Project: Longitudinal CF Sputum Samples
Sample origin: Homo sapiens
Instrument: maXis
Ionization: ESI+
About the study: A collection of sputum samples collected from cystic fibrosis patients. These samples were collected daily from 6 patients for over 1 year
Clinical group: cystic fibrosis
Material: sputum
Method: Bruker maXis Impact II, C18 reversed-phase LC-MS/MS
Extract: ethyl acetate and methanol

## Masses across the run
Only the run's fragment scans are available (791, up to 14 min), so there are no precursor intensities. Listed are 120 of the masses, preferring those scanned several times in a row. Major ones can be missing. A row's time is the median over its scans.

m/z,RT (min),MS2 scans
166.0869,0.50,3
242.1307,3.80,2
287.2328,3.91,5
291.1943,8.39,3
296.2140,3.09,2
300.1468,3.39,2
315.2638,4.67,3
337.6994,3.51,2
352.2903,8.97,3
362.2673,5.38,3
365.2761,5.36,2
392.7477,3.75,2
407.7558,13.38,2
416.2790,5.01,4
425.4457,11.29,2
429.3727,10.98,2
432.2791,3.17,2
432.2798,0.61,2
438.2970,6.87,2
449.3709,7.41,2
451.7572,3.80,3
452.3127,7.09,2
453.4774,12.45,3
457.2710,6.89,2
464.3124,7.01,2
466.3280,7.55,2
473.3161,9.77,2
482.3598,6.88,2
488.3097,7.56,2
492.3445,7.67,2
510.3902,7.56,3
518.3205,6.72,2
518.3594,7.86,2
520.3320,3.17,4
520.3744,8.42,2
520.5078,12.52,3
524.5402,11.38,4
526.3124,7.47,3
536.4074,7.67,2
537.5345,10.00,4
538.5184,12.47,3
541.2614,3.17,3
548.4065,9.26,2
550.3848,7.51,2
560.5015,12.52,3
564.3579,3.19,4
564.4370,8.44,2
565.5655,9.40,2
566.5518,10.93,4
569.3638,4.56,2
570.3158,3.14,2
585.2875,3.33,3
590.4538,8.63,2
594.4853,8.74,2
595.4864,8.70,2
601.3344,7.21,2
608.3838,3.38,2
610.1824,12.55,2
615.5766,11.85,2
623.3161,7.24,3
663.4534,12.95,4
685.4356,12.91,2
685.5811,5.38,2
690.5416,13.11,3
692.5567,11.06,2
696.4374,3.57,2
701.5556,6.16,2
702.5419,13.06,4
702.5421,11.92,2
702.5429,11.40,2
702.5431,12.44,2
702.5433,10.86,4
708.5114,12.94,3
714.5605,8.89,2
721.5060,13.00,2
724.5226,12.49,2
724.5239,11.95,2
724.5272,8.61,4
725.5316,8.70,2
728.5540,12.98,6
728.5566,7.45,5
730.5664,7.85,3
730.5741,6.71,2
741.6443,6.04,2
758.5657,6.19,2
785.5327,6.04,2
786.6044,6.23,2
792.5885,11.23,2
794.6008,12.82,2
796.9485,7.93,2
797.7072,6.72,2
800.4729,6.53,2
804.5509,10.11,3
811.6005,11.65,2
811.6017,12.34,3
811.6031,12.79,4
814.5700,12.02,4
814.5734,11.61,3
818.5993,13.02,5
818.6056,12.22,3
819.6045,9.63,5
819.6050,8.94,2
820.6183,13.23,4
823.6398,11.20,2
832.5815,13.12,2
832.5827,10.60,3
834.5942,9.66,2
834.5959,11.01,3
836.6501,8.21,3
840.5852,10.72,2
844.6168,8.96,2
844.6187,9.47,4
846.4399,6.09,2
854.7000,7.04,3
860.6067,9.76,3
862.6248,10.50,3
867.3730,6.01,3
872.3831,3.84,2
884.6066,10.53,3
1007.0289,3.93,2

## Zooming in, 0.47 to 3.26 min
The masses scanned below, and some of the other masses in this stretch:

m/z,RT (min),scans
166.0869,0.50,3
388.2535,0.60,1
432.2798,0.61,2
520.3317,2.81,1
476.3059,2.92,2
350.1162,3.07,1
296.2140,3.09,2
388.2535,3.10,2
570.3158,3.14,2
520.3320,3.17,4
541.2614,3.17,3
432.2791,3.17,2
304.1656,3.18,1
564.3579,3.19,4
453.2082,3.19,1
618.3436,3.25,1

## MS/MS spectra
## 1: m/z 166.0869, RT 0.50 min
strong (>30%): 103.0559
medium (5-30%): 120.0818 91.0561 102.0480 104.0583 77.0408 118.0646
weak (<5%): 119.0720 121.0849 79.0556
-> Best ion formula, uncertain: C9H12NO2+. Some main peaks are unassigned, so the spectrum may be mixed.

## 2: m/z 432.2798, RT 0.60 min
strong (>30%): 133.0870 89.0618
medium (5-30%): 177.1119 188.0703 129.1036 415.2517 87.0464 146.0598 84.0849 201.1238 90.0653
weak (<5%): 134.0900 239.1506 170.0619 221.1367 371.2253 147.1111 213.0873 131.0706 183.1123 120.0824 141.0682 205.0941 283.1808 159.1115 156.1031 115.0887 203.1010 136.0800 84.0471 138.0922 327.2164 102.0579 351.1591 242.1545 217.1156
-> Best ion formula, uncertain: C18H42NO10+. This scan alone may not settle the call.
Annotated peaks:
  m/z 239.1506 C10H23O6+
  m/z 188.0703 C11H10NO2+
  m/z 177.1119 C8H17O4+
  m/z 146.0598 C9H8NO+
  m/z 133.0870 C6H13O3+

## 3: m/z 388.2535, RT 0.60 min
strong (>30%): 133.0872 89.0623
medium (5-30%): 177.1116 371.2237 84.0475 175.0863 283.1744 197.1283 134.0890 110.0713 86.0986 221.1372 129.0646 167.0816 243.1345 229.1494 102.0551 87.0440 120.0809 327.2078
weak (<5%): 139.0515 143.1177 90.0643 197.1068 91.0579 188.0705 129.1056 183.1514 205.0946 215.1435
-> Likely Octaethylene glycol, OCCOCCOCCOCCOCCOCCOCCOCCO or a close isomer (C16H34O9, [M+NH4]+).

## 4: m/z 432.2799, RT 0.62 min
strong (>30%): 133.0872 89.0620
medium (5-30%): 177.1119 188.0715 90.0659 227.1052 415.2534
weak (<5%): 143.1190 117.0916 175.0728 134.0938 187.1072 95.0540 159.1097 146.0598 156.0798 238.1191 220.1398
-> Best ion formula, uncertain: C18H42NO10+. This scan alone may not settle the call.
Annotated peaks:
  m/z 415.2534 C18H39O10+ (NH3 lost)
  m/z 188.0715 C11H10NO2+
  m/z 177.1119 C8H17O4+
  m/z 133.0872 C6H13O3+
  m/z 117.0916 C6H13O2+

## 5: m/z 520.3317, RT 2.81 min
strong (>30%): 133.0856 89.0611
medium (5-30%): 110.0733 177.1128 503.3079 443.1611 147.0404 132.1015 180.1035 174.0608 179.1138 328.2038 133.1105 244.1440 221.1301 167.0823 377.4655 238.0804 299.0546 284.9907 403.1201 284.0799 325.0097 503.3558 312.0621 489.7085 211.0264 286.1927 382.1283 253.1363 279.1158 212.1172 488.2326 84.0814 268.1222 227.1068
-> Likely undecaethylene glycol, OCCOCCOCCOCCOCCOCCOCCOCCOCCOCCOCCO (C22H46O12, [M+NH4]+).
Annotated peaks:
  m/z 503.3079 C22H47O12+ (NH3 lost)
  m/z 227.1068 C15H15O2+
  m/z 180.1035 C10H14NO2+
  m/z 177.1128 C8H17O4+ (piece *CCOCCOCCOCCO)
  m/z 133.0856 C6H13O3+ (piece *CCOCCOCCO)
Ranked candidates for C22H46O12 [M+NH4]+:
  undecaethylene glycol, OCCOCCOCCOCCOCCOCCOCCOCCOCCOCCOCCO, p=85%
  not listed, p=15%

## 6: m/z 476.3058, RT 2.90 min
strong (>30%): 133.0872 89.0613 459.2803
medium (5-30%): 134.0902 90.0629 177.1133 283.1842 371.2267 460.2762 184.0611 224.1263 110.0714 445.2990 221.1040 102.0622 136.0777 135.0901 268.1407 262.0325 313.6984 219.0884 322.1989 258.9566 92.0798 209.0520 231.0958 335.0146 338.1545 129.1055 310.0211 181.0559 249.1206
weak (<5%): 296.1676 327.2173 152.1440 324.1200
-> Likely decaethylene glycol, OCCOCCOCCOCCOCCOCCOCCOCCOCCOCCO (C20H42O11, [M+NH4]+). Class: Organooxygen compounds.
Annotated peaks:
  m/z 460.2762 C19H42NO11+ (CH4 lost)
  m/z 459.2803 C20H43O11+ (NH3 lost)
  m/z 327.2173 C18H31O5+
  m/z 177.1133 C8H17O4+ (piece *CCOCCOCCOCCO)
  m/z 152.1440 C10H18N+
  m/z 133.0872 C6H13O3+ (piece *CCOCCOCCO)
Ranked candidates for C20H42O11 [M+NH4]+:
  decaethylene glycol, OCCOCCOCCOCCOCCOCCOCCOCCOCCOCCO, p=85%
  not listed, p=15%

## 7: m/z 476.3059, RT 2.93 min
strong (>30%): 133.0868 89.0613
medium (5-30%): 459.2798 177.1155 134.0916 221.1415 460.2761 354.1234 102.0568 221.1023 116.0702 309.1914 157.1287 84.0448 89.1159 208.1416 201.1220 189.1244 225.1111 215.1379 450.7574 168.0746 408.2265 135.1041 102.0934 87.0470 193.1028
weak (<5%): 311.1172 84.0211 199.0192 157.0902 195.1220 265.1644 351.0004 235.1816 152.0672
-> Likely decaethylene glycol, OCCOCCOCCOCCOCCOCCOCCOCCOCCOCCO (C20H42O11, [M+NH4]+).
Annotated peaks:
  m/z 460.2761 C19H42NO11+ (CH4 lost)
  m/z 459.2798 C20H43O11+ (NH3 lost)
  m/z 221.1415 C13H19NO2+•
  m/z 221.1023 C9H17O6+
  m/z 193.1028 C15H13+
  m/z 177.1155 C11H15NO+•
  m/z 133.0868 C6H13O3+ (piece *CCOCCOCCO)
Ranked candidates for C20H42O11 [M+NH4]+:
  decaethylene glycol, OCCOCCOCCOCCOCCOCCOCCOCCOCCOCCO, p=85%
  not listed, p=15%

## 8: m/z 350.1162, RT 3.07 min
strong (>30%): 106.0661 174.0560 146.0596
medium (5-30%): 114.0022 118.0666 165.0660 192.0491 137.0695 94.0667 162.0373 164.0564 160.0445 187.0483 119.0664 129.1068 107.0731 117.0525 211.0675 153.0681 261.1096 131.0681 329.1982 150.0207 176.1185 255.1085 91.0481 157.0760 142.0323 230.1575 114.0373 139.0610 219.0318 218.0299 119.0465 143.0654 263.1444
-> Tentatively Ampicillin, CC1(C)SC2C(NC(=O)C(N)c3ccccc3)C(=O)N2C1C(=O)O or a related isomer (C16H19N3O4S, [M+H]+). Class: Lactams.
Annotated peaks:
  m/z 192.0491 C10H10NOS+
  m/z 176.1185 C10H14N3+
  m/z 174.0560 C10H8NO2+
  m/z 165.0660 C8H9N2O2+
  m/z 162.0373 C9H8NS+
  m/z 157.0760 C10H9N2+
  m/z 146.0596 C9H8NO+
  m/z 142.0323 C6H8NOS+
  m/z 119.0465 C3H7N2O3+
  m/z 114.0373 C5H8NS+
  m/z 114.0022 C4H4NOS+
  m/z 106.0661 C7H8N+

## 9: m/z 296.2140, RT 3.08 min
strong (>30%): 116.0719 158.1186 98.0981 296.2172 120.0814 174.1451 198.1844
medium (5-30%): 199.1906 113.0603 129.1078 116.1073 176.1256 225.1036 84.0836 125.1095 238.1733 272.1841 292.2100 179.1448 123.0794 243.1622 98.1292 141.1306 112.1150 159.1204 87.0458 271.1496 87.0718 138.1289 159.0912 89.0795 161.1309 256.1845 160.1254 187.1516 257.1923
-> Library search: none. Formula: undetermined. Fragments with one fitting formula: 138.1289 C9H16N+, 120.0814 C8H10N+.

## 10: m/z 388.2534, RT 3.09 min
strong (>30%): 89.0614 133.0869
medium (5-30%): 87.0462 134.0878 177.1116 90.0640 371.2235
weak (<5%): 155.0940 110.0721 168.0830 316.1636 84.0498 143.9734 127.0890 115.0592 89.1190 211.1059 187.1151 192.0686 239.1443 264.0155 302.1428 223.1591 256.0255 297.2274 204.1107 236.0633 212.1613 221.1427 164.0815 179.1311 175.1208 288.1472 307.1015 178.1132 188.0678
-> Best ion formula, uncertain: C16H38NO9+. Some main peaks are unassigned, so the spectrum may be mixed.

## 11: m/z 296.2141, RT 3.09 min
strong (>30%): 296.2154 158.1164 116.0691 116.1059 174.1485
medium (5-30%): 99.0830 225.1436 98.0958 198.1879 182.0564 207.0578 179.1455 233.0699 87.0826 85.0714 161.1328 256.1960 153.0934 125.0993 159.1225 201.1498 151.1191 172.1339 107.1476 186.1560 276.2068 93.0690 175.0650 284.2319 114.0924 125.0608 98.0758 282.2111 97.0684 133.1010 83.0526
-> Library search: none. Formula: undetermined. Fragments with one fitting formula: 161.1328 C12H17+, 133.1010 C10H13+.

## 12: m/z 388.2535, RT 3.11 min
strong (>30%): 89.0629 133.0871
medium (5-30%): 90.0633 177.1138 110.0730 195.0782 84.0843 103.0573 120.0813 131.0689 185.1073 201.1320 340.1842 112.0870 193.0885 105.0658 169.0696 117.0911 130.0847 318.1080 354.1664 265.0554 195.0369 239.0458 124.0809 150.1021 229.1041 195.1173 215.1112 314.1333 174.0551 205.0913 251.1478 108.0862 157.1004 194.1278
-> Best ion formula, uncertain: C16H38NO9+. Some main peaks are unassigned, so the spectrum may be mixed.

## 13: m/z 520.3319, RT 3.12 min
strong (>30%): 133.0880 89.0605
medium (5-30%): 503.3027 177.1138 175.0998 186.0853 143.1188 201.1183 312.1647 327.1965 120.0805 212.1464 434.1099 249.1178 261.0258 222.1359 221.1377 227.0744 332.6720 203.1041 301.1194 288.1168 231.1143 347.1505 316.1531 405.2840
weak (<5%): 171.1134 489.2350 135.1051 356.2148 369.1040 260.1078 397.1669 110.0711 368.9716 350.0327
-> Composition C22H50NO12+; not identified further.

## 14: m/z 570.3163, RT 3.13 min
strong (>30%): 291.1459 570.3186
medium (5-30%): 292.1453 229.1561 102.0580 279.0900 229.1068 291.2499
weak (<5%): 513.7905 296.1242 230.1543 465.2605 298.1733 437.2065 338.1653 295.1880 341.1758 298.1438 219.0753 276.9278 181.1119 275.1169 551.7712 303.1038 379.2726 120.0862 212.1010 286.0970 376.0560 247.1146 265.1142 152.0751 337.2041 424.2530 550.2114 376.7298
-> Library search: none. Formula candidates: C31H44N3O7+, score 0.15.

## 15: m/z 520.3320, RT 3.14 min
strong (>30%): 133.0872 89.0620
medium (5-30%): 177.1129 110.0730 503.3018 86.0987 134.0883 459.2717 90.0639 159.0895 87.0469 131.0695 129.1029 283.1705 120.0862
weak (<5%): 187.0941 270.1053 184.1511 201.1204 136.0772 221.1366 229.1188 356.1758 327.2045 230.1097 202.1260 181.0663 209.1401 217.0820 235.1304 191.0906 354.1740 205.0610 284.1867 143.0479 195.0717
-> Likely undecaethylene glycol, OCCOCCOCCOCCOCCOCCOCCOCCOCCOCCOCCO (C22H46O12, [M+NH4]+). This scan alone may not settle the call.
Annotated peaks:
  m/z 283.1705 C19H23O2+
  m/z 177.1129 C8H17O4+ (piece *CCOCCOCCOCCO)
  m/z 133.0872 C6H13O3+ (piece *CCOCCOCCO)
Ranked candidates for C22H46O12 [M+NH4]+:
  undecaethylene glycol, OCCOCCOCCOCCOCCOCCOCCOCCOCCOCCOCCO, p=79%
  not listed, p=21%

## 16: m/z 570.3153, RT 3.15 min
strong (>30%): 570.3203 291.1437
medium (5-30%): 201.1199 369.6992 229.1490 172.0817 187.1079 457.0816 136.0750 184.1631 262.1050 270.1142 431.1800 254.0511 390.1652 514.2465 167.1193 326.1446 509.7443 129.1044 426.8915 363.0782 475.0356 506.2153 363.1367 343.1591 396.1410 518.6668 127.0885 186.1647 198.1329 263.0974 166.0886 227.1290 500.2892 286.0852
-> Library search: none. Formula: undetermined. Fragments with one fitting formula: 167.1193 C9H15N2O+.

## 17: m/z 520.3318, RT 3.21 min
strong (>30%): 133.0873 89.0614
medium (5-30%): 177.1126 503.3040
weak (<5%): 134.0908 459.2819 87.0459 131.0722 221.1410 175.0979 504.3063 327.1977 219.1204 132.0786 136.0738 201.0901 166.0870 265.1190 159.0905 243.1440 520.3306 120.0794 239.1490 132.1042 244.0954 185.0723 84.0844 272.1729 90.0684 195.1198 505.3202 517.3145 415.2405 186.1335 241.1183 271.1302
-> Likely undecaethylene glycol, OCCOCCOCCOCCOCCOCCOCCOCCOCCOCCOCCO (C22H46O12, [M+NH4]+). This scan alone may not settle the call.
Annotated peaks:
  m/z 520.3306 C22H50NO12+ precursor
  m/z 459.2819 C20H43O11+ (piece *OCCOCCOCCOCCOCCOCCOCCOCCOCCOCCO)
  m/z 177.1126 C8H17O4+ (piece *CCOCCOCCOCCO)
  m/z 133.0873 C6H13O3+ (piece *CCOCCOCCO)
Ranked candidates for C22H46O12 [M+NH4]+:
  undecaethylene glycol, OCCOCCOCCOCCOCCOCCOCCOCCOCCOCCOCCO, p=78%
  CCOC(O)COCCOCCOCCOCCOCCOCCOCCOCCOCCO, p=6%
  not listed, p=16%

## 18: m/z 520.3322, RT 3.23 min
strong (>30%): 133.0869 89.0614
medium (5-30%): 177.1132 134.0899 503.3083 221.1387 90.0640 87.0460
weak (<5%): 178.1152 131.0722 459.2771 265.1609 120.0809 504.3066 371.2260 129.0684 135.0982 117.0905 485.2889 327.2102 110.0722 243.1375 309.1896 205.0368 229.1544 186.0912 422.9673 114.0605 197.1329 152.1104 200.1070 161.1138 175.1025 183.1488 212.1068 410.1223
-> [M+NH4]+ of C22H46O12; best candidate, uncertain: undecaethylene glycol, OCCOCCOCCOCCOCCOCCOCCOCCOCCOCCOCCO. This scan alone may not settle the call.
Annotated peaks:
  m/z 503.3083 C22H47O12+ (NH3 lost)
  m/z 221.1387 C10H21O5+
  m/z 177.1132 C8H17O4+
  m/z 133.0869 C6H13O3+
Ranked candidates for C22H46O12 [M+NH4]+:
  undecaethylene glycol, OCCOCCOCCOCCOCCOCCOCCOCCOCCOCCOCCO, p=70%
  CCOC(O)COCCOCCOCCOCCOCCOCCOCCOCCOCCO, p=3%
  not listed, p=27%

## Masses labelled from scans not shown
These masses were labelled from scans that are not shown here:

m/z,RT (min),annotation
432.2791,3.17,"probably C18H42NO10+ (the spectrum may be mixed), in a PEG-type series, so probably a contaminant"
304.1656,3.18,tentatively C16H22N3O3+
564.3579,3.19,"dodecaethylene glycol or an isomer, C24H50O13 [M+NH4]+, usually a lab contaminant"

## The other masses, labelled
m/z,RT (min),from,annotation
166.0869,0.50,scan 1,tentatively C9H12NO2+ (the spectrum may be mixed)
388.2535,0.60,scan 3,"likely Octaethylene glycol or an isomer, C16H34O9 [M+NH4]+, usually a lab contaminant"
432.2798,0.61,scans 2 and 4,tentatively C18H42NO10+
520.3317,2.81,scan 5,"likely undecaethylene glycol, C22H46O12 [M+NH4]+, usually a lab contaminant"
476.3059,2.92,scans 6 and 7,"likely decaethylene glycol, C20H42O11 [M+NH4]+, usually a lab contaminant"
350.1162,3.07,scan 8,"tentatively Ampicillin or an isomer, C16H19N3O4S [M+H]+"
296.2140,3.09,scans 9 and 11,unknown
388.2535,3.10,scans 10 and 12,"tentatively C16H38NO9+ (the spectrum may be mixed), in a PEG-type series, so probably a contaminant"
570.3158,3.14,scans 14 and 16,unknown
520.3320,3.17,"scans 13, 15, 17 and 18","likely undecaethylene glycol, C22H46O12 [M+NH4]+, usually a lab contaminant"
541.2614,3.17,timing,"probably [M+K]+ of the molecule that gives 520.3320 (likely undecaethylene glycol), usually a lab contaminant"
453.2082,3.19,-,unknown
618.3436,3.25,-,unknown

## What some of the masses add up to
- At 3.17 min, 2 masses probably come from one molecule, likely undecaethylene glycol (C22H46O12), usually a lab contaminant: 520.3320 [M+NH4]+ and 541.2614 [M+K]+.